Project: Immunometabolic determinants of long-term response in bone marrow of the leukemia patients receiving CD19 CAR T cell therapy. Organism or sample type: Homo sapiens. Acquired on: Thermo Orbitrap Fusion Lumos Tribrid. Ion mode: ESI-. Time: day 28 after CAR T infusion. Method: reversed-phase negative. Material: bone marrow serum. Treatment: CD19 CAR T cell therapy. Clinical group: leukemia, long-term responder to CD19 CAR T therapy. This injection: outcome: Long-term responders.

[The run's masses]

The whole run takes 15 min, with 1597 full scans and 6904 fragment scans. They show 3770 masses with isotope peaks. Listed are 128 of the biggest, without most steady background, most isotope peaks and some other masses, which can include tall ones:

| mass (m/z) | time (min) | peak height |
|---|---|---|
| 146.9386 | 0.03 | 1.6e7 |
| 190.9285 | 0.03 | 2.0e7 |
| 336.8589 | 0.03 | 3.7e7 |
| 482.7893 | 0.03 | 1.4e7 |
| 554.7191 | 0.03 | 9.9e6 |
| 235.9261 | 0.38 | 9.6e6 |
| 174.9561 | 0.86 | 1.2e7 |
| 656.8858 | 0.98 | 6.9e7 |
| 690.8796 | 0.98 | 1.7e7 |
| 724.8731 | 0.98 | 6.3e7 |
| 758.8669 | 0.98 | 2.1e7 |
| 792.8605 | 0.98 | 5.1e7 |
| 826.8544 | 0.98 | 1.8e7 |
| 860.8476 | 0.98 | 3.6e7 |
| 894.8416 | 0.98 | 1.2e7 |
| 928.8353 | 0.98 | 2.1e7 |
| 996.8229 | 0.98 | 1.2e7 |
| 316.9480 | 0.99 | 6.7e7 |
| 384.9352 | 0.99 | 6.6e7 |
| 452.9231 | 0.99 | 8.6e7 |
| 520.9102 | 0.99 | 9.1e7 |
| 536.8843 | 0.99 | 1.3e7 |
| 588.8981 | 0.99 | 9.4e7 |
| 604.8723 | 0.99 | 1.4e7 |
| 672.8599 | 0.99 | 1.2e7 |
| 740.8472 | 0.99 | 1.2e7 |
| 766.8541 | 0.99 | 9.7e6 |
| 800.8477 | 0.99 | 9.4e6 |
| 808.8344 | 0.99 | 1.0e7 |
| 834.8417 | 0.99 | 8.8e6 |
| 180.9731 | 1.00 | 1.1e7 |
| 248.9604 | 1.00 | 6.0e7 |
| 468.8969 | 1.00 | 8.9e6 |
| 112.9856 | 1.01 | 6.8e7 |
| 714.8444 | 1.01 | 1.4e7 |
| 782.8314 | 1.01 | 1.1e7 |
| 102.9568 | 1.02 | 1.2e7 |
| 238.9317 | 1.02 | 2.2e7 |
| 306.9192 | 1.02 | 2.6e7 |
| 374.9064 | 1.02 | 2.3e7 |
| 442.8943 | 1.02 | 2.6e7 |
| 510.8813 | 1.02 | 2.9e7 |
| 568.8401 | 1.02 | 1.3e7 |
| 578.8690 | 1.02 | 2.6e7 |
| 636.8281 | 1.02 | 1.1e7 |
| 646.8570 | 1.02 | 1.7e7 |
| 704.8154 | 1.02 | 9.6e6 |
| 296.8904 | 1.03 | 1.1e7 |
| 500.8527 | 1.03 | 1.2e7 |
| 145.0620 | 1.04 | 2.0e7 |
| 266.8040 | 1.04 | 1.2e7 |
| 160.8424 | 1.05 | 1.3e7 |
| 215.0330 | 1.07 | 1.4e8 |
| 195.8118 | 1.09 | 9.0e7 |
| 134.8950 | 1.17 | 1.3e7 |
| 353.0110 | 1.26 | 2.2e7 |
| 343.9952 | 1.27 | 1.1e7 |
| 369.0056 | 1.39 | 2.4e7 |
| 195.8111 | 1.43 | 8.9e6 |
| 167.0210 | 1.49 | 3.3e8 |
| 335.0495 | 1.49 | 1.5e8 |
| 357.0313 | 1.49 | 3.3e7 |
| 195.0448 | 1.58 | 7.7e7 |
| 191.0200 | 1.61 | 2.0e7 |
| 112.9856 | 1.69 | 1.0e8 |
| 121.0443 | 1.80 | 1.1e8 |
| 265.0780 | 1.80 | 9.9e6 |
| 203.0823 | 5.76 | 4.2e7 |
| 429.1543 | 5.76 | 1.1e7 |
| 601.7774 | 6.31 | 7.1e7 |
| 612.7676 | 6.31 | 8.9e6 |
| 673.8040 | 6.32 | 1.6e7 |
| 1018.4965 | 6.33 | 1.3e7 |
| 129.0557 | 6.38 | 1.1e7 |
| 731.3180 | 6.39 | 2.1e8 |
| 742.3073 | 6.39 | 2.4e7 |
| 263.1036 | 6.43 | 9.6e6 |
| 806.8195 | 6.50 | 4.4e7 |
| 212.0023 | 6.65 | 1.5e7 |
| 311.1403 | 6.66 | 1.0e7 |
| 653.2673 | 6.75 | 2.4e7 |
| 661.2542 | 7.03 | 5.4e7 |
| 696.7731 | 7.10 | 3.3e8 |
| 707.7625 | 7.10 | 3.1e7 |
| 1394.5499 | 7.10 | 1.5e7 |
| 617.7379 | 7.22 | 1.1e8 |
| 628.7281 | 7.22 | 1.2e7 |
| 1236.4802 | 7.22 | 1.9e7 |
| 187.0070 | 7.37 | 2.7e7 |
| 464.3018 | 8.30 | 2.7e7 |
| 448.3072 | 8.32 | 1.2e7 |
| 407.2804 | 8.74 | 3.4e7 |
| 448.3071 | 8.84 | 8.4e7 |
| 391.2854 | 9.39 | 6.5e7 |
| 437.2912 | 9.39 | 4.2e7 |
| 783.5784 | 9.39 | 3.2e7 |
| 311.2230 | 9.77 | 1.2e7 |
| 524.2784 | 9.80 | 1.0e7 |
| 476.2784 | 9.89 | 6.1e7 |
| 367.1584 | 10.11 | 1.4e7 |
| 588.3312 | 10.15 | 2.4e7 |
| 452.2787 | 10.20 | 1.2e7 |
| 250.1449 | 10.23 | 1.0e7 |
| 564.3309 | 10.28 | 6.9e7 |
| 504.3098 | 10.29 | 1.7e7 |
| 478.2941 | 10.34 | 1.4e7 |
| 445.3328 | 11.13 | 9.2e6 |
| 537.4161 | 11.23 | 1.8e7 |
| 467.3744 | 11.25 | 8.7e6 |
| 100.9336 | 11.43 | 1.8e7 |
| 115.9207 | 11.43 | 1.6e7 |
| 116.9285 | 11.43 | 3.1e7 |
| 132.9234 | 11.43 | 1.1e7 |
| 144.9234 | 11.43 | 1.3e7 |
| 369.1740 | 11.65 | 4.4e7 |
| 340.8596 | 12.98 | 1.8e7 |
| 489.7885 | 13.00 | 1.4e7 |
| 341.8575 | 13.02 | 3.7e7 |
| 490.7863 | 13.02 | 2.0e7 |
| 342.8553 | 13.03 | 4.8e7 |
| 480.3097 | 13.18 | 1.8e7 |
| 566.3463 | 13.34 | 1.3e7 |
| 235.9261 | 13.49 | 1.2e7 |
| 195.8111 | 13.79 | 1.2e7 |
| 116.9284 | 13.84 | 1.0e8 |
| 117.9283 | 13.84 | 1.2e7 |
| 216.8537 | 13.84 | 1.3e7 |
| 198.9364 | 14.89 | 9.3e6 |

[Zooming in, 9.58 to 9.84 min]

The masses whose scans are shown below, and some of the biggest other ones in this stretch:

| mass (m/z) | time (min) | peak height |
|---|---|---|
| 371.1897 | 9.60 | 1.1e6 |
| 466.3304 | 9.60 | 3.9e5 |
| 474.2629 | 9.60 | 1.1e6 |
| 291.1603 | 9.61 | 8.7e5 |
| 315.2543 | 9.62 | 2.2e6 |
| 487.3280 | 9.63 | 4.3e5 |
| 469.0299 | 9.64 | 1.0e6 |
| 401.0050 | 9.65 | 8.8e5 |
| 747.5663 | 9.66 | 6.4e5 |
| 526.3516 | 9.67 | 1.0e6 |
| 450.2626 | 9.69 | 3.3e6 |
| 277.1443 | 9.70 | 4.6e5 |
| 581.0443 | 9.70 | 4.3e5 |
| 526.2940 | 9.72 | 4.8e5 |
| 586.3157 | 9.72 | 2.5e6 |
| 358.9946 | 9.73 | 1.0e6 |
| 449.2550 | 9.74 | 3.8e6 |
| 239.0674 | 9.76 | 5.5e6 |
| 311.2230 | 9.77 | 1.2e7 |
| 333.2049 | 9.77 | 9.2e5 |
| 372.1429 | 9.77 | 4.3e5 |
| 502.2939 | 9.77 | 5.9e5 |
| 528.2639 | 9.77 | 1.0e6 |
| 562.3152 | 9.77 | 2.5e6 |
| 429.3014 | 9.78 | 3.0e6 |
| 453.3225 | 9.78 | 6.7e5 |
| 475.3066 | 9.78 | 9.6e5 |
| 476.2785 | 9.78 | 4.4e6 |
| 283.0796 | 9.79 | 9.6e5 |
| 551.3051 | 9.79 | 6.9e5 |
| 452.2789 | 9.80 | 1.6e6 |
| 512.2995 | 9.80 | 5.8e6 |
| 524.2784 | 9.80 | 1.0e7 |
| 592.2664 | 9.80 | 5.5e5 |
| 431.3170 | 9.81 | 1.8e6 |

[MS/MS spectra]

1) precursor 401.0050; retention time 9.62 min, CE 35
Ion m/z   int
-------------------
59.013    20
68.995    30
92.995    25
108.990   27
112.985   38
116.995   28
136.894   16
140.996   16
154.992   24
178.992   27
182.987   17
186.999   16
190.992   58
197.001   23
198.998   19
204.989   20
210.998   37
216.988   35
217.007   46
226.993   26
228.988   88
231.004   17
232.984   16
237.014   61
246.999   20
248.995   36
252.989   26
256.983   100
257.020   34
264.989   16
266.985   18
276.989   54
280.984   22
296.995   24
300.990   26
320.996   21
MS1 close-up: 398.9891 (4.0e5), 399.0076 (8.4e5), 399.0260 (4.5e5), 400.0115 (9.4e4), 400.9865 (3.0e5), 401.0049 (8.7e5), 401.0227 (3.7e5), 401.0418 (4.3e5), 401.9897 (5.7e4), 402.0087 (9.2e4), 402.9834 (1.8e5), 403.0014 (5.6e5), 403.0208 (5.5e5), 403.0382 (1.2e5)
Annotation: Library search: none. No confident formula. The spectrum may be mixed.

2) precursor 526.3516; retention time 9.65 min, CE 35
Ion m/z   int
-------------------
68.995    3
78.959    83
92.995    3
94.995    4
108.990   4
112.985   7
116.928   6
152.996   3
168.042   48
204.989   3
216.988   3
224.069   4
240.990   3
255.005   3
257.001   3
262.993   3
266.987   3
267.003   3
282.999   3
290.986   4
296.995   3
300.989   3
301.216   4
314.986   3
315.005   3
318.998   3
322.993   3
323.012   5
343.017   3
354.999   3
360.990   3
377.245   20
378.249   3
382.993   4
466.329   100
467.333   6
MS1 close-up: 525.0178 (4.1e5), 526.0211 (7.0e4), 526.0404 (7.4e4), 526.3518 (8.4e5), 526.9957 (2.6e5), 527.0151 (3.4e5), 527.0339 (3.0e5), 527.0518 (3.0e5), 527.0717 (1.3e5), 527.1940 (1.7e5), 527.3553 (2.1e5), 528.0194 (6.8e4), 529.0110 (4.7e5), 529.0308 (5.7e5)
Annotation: Ion formula C25H53NO8P-; adduct and structure open. The spectrum may be mixed.
Peak formulas, by exact mass:
- 78.959 O3P-
- 168.042 C4H11NO4P-
- 377.245 C19H38O5P-

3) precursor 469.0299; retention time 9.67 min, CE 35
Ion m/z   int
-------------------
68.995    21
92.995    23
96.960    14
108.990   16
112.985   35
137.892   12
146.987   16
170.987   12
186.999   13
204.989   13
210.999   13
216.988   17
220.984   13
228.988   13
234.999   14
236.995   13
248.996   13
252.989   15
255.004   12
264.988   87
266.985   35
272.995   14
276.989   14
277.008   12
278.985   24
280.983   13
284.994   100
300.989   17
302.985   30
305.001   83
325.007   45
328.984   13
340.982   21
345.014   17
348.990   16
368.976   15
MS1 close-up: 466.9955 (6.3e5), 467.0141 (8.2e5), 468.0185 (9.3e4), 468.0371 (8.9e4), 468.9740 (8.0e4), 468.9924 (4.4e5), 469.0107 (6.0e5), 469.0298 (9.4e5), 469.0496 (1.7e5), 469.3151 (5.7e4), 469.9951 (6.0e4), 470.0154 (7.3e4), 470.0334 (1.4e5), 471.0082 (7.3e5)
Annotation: Reads as metal adduct ion. The spectrum may be mixed.

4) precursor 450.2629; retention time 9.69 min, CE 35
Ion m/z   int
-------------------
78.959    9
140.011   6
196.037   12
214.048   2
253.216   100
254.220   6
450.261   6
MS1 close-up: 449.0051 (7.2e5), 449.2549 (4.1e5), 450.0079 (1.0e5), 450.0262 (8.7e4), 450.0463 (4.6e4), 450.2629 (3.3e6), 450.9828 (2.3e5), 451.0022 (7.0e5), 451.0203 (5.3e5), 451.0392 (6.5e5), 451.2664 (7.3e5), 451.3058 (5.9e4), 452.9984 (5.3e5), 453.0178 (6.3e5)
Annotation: lysophosphatidylethanolamine; LPE 16:1; C21H42NO7P; [M-H]-. The chain is known only by its carbons and double bonds.
Peak formulas, by exact mass:
- 78.959 O3P-
- 140.011 C2H7NO4P-
- 196.037 C5H11NO5P-
- 253.216 C16H29O2-
- 450.261 C21H41NO7P- (precursor)

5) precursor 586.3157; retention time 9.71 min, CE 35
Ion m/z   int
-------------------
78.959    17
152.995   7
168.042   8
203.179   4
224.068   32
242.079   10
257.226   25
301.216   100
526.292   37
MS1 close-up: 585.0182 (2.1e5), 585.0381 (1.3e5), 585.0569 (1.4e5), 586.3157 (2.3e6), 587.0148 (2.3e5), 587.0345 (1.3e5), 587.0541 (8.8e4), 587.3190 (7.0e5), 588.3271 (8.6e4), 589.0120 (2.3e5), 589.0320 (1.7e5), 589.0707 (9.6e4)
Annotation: Lipid: LPC 20:5 (C28H48NO7P, [M+HCOO]-).
Peak formulas, by exact mass:
- 78.959 O3P-
- 152.995 C3H6O5P-
- 168.042 C4H11NO4P-
- 203.179 C15H23-
- 224.068 C7H15NO5P-
- 242.079 C7H17NO6P-
- 257.226 C19H29-
- 301.216 C20H29O2-
- 526.292 C27H45NO7P-

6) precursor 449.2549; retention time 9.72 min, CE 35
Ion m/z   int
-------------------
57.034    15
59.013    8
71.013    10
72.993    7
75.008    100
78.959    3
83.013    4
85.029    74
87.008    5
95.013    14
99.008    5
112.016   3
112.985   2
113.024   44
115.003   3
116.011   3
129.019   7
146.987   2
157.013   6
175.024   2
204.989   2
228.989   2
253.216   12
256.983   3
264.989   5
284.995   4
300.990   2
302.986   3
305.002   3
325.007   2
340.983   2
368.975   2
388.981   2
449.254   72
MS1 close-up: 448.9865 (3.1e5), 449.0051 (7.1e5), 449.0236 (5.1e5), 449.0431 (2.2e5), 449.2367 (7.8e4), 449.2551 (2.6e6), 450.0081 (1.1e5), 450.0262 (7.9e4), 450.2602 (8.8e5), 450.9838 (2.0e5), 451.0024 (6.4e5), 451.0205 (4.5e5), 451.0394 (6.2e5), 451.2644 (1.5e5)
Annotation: Tentatively CC12C=CCC1C1CCC3CC(OC4OC(C(=O)O)C(O)C(O)C4O)CCC3(C)C1CC2 or a related isomer (C25H38O7, [M-H]-).
Peak formulas, by exact mass:
- 57.034 C3H5O-
- 59.013 C2H3O2-
- 71.013 C3H3O2-
- 72.993 C2HO3-
- 75.008 C2H3O3-
- 85.029 C4H5O2-
- 87.008 C3H3O3-
- 95.013 C5H3O2-
- 99.008 C4H3O3-
- 113.024 C5H5O3-
- 129.019 C5H5O4-
- 157.013 C6H5O5-
- 253.216 C16H29O2-
- 449.254 C25H37O7- (precursor)
Candidates for C25H38O7 [M-H]-, with the chance of each:
- CC12C=CCC1C1CCC3CC(OC4OC(C(=O)O)C(O)C(O)C4O)CCC3(C)C1CC2: 0.22
- something else: 0.78

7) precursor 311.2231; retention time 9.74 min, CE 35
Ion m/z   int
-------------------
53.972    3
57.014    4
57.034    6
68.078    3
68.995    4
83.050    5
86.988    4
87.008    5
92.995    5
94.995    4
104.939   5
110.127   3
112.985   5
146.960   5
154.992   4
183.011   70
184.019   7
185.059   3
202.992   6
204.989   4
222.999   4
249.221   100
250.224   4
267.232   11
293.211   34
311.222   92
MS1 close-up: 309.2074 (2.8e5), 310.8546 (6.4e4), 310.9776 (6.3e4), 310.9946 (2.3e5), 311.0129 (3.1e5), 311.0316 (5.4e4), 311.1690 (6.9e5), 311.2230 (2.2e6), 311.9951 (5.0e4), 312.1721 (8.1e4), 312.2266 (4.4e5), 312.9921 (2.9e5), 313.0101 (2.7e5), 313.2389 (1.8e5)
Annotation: A weak lead: FA 18:2;O2, C18H32O4, [M-H]-.
Peak formulas, by exact mass:
- 57.034 C3H5O-
- 83.050 C5H7O-
- 87.008 C3H3O3-
- 249.221 C17H29O-
- 267.232 C17H31O2-
- 293.211 C18H29O3-
- 311.222 C18H31O4- (precursor)

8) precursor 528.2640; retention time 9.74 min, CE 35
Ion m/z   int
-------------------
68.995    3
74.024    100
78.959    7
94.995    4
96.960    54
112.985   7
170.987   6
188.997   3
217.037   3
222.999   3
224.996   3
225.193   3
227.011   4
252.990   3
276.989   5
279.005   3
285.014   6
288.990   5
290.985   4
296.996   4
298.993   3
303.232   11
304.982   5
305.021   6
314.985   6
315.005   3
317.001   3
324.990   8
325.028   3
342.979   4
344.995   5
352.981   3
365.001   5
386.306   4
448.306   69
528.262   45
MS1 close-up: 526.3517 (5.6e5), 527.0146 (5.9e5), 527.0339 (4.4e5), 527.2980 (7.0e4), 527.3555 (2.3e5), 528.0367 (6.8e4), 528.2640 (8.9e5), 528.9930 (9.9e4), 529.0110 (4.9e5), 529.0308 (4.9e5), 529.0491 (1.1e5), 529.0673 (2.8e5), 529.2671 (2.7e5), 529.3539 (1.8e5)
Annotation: Tentatively CC(CCC(=O)NCC(=O)O)C1CCC2C3C(O)CC4CC(OS(=O)(=O)O)CCC4(C)C3CCC12C or a related isomer (C26H43NO8S, [M-H]-).
Peak formulas, by exact mass:
- 74.024 C2H4NO2-
- 94.995 C5H3S-
- 96.960 HO4S-
- 303.232 C20H31O2-
- 448.306 C26H42NO5-
- 528.262 C26H42NO8S- (precursor)
Candidates for C26H43NO8S [M-H]-, with the chance of each:
- CC(CCC(=O)NCC(=O)O)C1CCC2C3C(O)CC4CC(OS(=O)(=O)O)CCC4(C)C3CCC12C: 0.24
- glycochenodeoxycholic acid 7-sulfate, CC(CCC(=O)NCC(=O)O)C1CCC2C3C(OS(=O)(=O)O)CC4CC(O)CCC4(C)C3CCC12C: 0.12
- glycodeoxycholic acid 3-sulfate, CC(CCC(=O)NCC(=O)O)C1CCC2C3CCC4CC(OS(=O)(=O)O)CCC4(C)C3CC(O)C12C: 0.05
- something else: 0.59

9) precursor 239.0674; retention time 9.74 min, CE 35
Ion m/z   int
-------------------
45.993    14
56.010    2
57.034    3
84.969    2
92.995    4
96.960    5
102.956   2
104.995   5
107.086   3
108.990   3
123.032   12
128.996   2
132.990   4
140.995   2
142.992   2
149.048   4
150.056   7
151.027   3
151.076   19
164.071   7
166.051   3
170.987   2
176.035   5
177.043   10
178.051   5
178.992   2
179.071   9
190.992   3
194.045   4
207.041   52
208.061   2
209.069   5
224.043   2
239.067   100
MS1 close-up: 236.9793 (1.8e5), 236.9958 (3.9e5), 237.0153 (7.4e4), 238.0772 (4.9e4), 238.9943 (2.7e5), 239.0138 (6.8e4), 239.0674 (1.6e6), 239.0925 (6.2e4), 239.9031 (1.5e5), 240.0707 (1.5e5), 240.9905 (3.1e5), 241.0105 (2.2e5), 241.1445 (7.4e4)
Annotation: Ion formula C10H11N2O5-; adduct and structure open. Likely class: Phenols.
Peak formulas, by exact mass:
- 57.034 C3H5O-
- 107.086 C8H11-
- 123.032 C6H5NO2-•
- 150.056 C8H8NO2-
- 151.076 C9H11O2-
- 164.071 C9H10NO2-
- 166.051 C8H8NO3-
- 176.035 C9H6NO3-
- 177.043 C9H7NO3-•
- 178.051 C9H8NO3-
- 194.045 C9H8NO4-
- 207.041 C9H7N2O4-
- 239.067 C10H11N2O5- (precursor)

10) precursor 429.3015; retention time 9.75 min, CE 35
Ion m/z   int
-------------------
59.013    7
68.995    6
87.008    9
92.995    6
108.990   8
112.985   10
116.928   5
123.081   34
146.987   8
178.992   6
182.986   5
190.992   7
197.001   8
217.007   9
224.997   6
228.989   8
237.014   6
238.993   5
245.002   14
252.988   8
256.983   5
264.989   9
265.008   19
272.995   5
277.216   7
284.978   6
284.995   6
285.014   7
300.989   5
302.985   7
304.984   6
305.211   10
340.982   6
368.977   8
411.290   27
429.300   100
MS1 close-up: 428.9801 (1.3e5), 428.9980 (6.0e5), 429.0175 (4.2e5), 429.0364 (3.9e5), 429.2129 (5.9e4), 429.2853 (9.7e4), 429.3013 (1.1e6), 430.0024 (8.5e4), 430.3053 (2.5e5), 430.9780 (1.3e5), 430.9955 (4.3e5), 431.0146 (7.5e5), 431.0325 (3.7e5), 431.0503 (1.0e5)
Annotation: [M-H]- of C27H42O4; probably CC(CCCC(C)C1CCC2C3C(O)CC4=CC(=O)CCC4(C)C3CCC12C)C(=O)O or a near isomer. The spectrum may be mixed.

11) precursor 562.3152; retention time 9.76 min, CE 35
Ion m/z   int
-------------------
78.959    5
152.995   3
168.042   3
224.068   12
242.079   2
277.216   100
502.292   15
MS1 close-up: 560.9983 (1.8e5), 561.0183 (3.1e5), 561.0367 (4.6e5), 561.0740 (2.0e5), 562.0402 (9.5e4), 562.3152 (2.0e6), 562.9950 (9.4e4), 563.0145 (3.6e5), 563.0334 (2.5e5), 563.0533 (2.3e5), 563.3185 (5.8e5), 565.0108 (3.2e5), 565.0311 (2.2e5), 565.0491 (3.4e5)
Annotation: Fragments are those of a lysophosphatidylcholine. Mass fits LPC 18:3, C26H48NO7P, as [M+HCOO]-.
Peak formulas, by exact mass:
- 78.959 O3P-
- 224.068 C7H15NO5P-
- 277.216 C18H29O2-
- 502.292 C25H45NO7P-

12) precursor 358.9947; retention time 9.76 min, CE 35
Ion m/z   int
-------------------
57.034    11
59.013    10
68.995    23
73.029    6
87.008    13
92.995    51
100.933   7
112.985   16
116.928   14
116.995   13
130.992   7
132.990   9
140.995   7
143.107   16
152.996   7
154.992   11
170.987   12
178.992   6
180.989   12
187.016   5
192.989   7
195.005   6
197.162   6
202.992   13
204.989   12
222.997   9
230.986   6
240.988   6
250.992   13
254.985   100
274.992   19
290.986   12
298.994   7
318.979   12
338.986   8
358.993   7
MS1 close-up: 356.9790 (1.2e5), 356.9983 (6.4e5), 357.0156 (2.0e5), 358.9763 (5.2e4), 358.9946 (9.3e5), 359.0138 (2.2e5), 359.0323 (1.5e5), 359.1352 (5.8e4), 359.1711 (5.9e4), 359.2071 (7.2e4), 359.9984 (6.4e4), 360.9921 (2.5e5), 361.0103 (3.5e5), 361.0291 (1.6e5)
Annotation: Reads as metal adduct ion. This scan alone may not settle the call.

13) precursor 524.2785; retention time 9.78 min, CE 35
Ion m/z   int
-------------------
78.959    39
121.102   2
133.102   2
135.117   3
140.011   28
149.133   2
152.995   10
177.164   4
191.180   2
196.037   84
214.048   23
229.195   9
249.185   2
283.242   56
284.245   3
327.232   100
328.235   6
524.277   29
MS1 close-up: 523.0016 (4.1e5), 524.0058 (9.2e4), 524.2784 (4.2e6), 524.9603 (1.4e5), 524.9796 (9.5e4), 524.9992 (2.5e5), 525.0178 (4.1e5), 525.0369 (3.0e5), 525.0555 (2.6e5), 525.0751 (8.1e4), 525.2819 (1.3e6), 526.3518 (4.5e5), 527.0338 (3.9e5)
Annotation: Level 3: LPE 22:6 | C27H44NO7P | [M-H]-.
Peak formulas, by exact mass:
- 78.959 O3P-
- 140.011 C2H7NO4P-
- 152.995 C3H6O5P-
- 196.037 C5H11NO5P-
- 214.048 C5H13NO6P-
- 229.195 C17H25-
- 283.242 C21H31-
- 327.232 C22H31O2-
- 524.277 C27H43NO7P- (precursor)

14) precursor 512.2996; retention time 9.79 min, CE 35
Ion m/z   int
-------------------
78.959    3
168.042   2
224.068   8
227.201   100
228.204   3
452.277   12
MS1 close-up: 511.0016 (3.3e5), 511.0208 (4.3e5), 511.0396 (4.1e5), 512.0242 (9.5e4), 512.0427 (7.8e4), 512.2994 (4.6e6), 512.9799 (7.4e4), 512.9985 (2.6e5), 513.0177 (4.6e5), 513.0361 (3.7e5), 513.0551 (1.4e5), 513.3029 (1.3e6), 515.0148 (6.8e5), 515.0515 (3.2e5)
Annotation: Fragments are those of a lysophosphatidylcholine. Mass fits LPC 14:0, C22H46NO7P, as [M+HCOO]-.
Peak formulas, by exact mass:
- 224.068 C7H15NO5P-
- 227.201 C14H27O2-
- 452.277 C21H43NO7P-

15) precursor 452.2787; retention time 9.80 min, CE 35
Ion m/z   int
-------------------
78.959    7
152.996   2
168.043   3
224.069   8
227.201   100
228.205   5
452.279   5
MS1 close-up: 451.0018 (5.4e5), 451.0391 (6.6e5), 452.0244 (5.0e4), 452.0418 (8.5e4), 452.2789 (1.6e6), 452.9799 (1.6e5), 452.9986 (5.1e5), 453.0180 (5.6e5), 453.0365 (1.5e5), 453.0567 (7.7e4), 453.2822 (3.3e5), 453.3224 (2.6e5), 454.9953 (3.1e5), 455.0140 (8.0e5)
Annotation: Appears at about the same time as scan 14, which has this ion among its fragments, so it may be a piece formed before the scan. From this scan alone: Likely formula C21H44NO7P ([M-H]-, ion C21H43NO7P-).
Peak formulas, by exact mass:
- 78.959 O3P-
- 224.069 C7H15NO5P-
- 227.201 C14H27O2-
- 452.279 C21H43NO7P- (precursor)

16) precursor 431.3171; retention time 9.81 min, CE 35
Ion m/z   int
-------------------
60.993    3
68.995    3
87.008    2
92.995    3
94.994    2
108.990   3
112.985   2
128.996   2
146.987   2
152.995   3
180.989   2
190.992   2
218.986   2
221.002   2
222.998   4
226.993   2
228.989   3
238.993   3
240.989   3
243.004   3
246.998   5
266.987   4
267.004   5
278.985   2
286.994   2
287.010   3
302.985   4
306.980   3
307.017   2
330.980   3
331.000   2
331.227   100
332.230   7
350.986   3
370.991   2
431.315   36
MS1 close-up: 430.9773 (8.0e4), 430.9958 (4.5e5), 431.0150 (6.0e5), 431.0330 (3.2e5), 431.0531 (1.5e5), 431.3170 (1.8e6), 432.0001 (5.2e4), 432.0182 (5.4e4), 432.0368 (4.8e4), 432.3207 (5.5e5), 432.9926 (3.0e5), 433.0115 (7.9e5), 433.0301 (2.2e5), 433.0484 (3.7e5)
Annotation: Likely formula C27H44O4 ([M-H]-, ion C27H43O4-).
Peak formulas, by exact mass:
- 331.227 C21H31O3-
- 431.315 C27H43O4- (precursor)
Candidates for C27H44O4 [M-H]-, with the chance of each:
- CC(C)CCC(O)C(C(=O)O)C1CCC2C3CC=C4CC(O)CCC4(C)C3CCC21C (in silico): 0.08
- Thornasterol A, CC(C)CC(=O)CC(C)(O)C1CCC2C3CC(O)C4CC(O)CCC4(C)C3=CCC21C: 0.07
- something else: 0.85

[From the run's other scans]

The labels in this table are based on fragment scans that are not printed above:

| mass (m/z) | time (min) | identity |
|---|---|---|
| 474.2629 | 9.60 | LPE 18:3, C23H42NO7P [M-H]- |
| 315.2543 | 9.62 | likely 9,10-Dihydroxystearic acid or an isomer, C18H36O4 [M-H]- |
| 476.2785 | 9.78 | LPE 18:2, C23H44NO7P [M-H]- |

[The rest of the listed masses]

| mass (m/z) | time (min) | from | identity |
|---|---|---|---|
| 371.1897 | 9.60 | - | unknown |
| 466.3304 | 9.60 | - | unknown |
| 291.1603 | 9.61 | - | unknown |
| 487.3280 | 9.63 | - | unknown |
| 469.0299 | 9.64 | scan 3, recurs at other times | probably a metal adduct ion (perhaps background, or a peak's tail) |
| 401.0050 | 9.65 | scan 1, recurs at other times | unknown (perhaps background, or a peak's tail) |
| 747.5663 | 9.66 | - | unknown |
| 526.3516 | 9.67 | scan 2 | C25H53NO8P- (the spectrum may be mixed) |
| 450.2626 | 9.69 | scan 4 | LPE 16:1, C21H42NO7P [M-H]- |
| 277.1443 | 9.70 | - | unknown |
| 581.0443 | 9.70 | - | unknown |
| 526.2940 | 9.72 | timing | probably an in-source fragment of the molecule that gives 586.3157 (LPC 20:5) |
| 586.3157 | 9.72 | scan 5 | LPC 20:5, C28H48NO7P [M+HCOO]- |
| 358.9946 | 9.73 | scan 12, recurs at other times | probably a metal adduct ion (perhaps background, or a peak's tail) |
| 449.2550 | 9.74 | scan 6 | tentatively CC12C=CCC1C1CCC3CC(OC4OC(C(=O)O)C(O)C(O)C4O)CCC3(C)C1CC2 or an isomer, C25H38O7 [M-H]- |
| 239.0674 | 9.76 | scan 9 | C10H11N2O5- |
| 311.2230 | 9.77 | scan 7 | tentatively FA 18:2;O2, C18H32O4 [M-H]- |
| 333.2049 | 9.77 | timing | probably [M+Na-2H]- of the molecule that gives 311.2230 (tentatively FA 18:2;O2) |
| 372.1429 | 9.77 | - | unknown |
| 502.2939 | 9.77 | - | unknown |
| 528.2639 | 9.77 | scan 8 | tentatively CC(CCC(=O)NCC(=O)O)C1CCC2C3C(O)CC4CC(OS(=O)(=O)O)CCC4(C)C3CCC12C or an isomer, C26H43NO8S [M-H]- |
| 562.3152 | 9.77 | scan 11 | LPC 18:3, C26H48NO7P [M+HCOO]- |
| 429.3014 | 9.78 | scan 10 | likely CC(CCCC(C)C1CCC2C3C(O)CC4=CC(=O)CCC4(C)C3CCC12C)C(=O)O or an isomer, C27H42O4 [M-H]- (the spectrum may be mixed) |
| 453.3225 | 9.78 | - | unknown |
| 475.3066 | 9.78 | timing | probably [M+HCOO]- of the molecule that gives 429.3014 (C27H42O4) |
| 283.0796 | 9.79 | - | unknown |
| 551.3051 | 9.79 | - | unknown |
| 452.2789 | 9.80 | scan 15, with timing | C21H43NO7P-, probably an in-source fragment of the molecule that gives 512.2995 (LPC 14:0) |
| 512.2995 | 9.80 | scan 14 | LPC 14:0, C22H46NO7P [M+HCOO]- |
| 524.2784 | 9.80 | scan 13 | LPE 22:6, C27H44NO7P [M-H]- |
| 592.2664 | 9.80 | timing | probably [M-H+HCOONa]- of the molecule that gives 524.2784 (LPE 22:6) |
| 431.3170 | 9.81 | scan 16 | probably C27H44O4 [M-H]- |

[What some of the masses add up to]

- At 9.72 min, 2 masses probably come from one molecule, LPC 20:5 (C28H48NO7P): 586.3157 [M+HCOO]- and 526.2940 fragment.
- At 9.77 min, 2 masses probably come from one molecule, tentatively FA 18:2;O2 (C18H32O4): 311.2230 [M-H]- and 333.2049 [M+Na-2H]-.
- At 9.78 min, 2 masses probably come from one molecule, likely CC(CCCC(C)C1CCC2C3C(O)CC4=CC(=O)CCC4(C)C3CCC12C)C(=O)O or an isomer (C27H42O4): 429.3014 [M-H]- and 475.3066 [M+HCOO]-.
- At 9.80 min, 2 masses probably come from one molecule, LPE 22:6 (C27H44NO7P): 524.2784 [M-H]- and 592.2664 [M-H+HCOONa]-.
- At 9.80 min, 2 masses probably come from one molecule, LPC 14:0 (C22H46NO7P): 512.2995 [M+HCOO]- and 452.2789 fragment.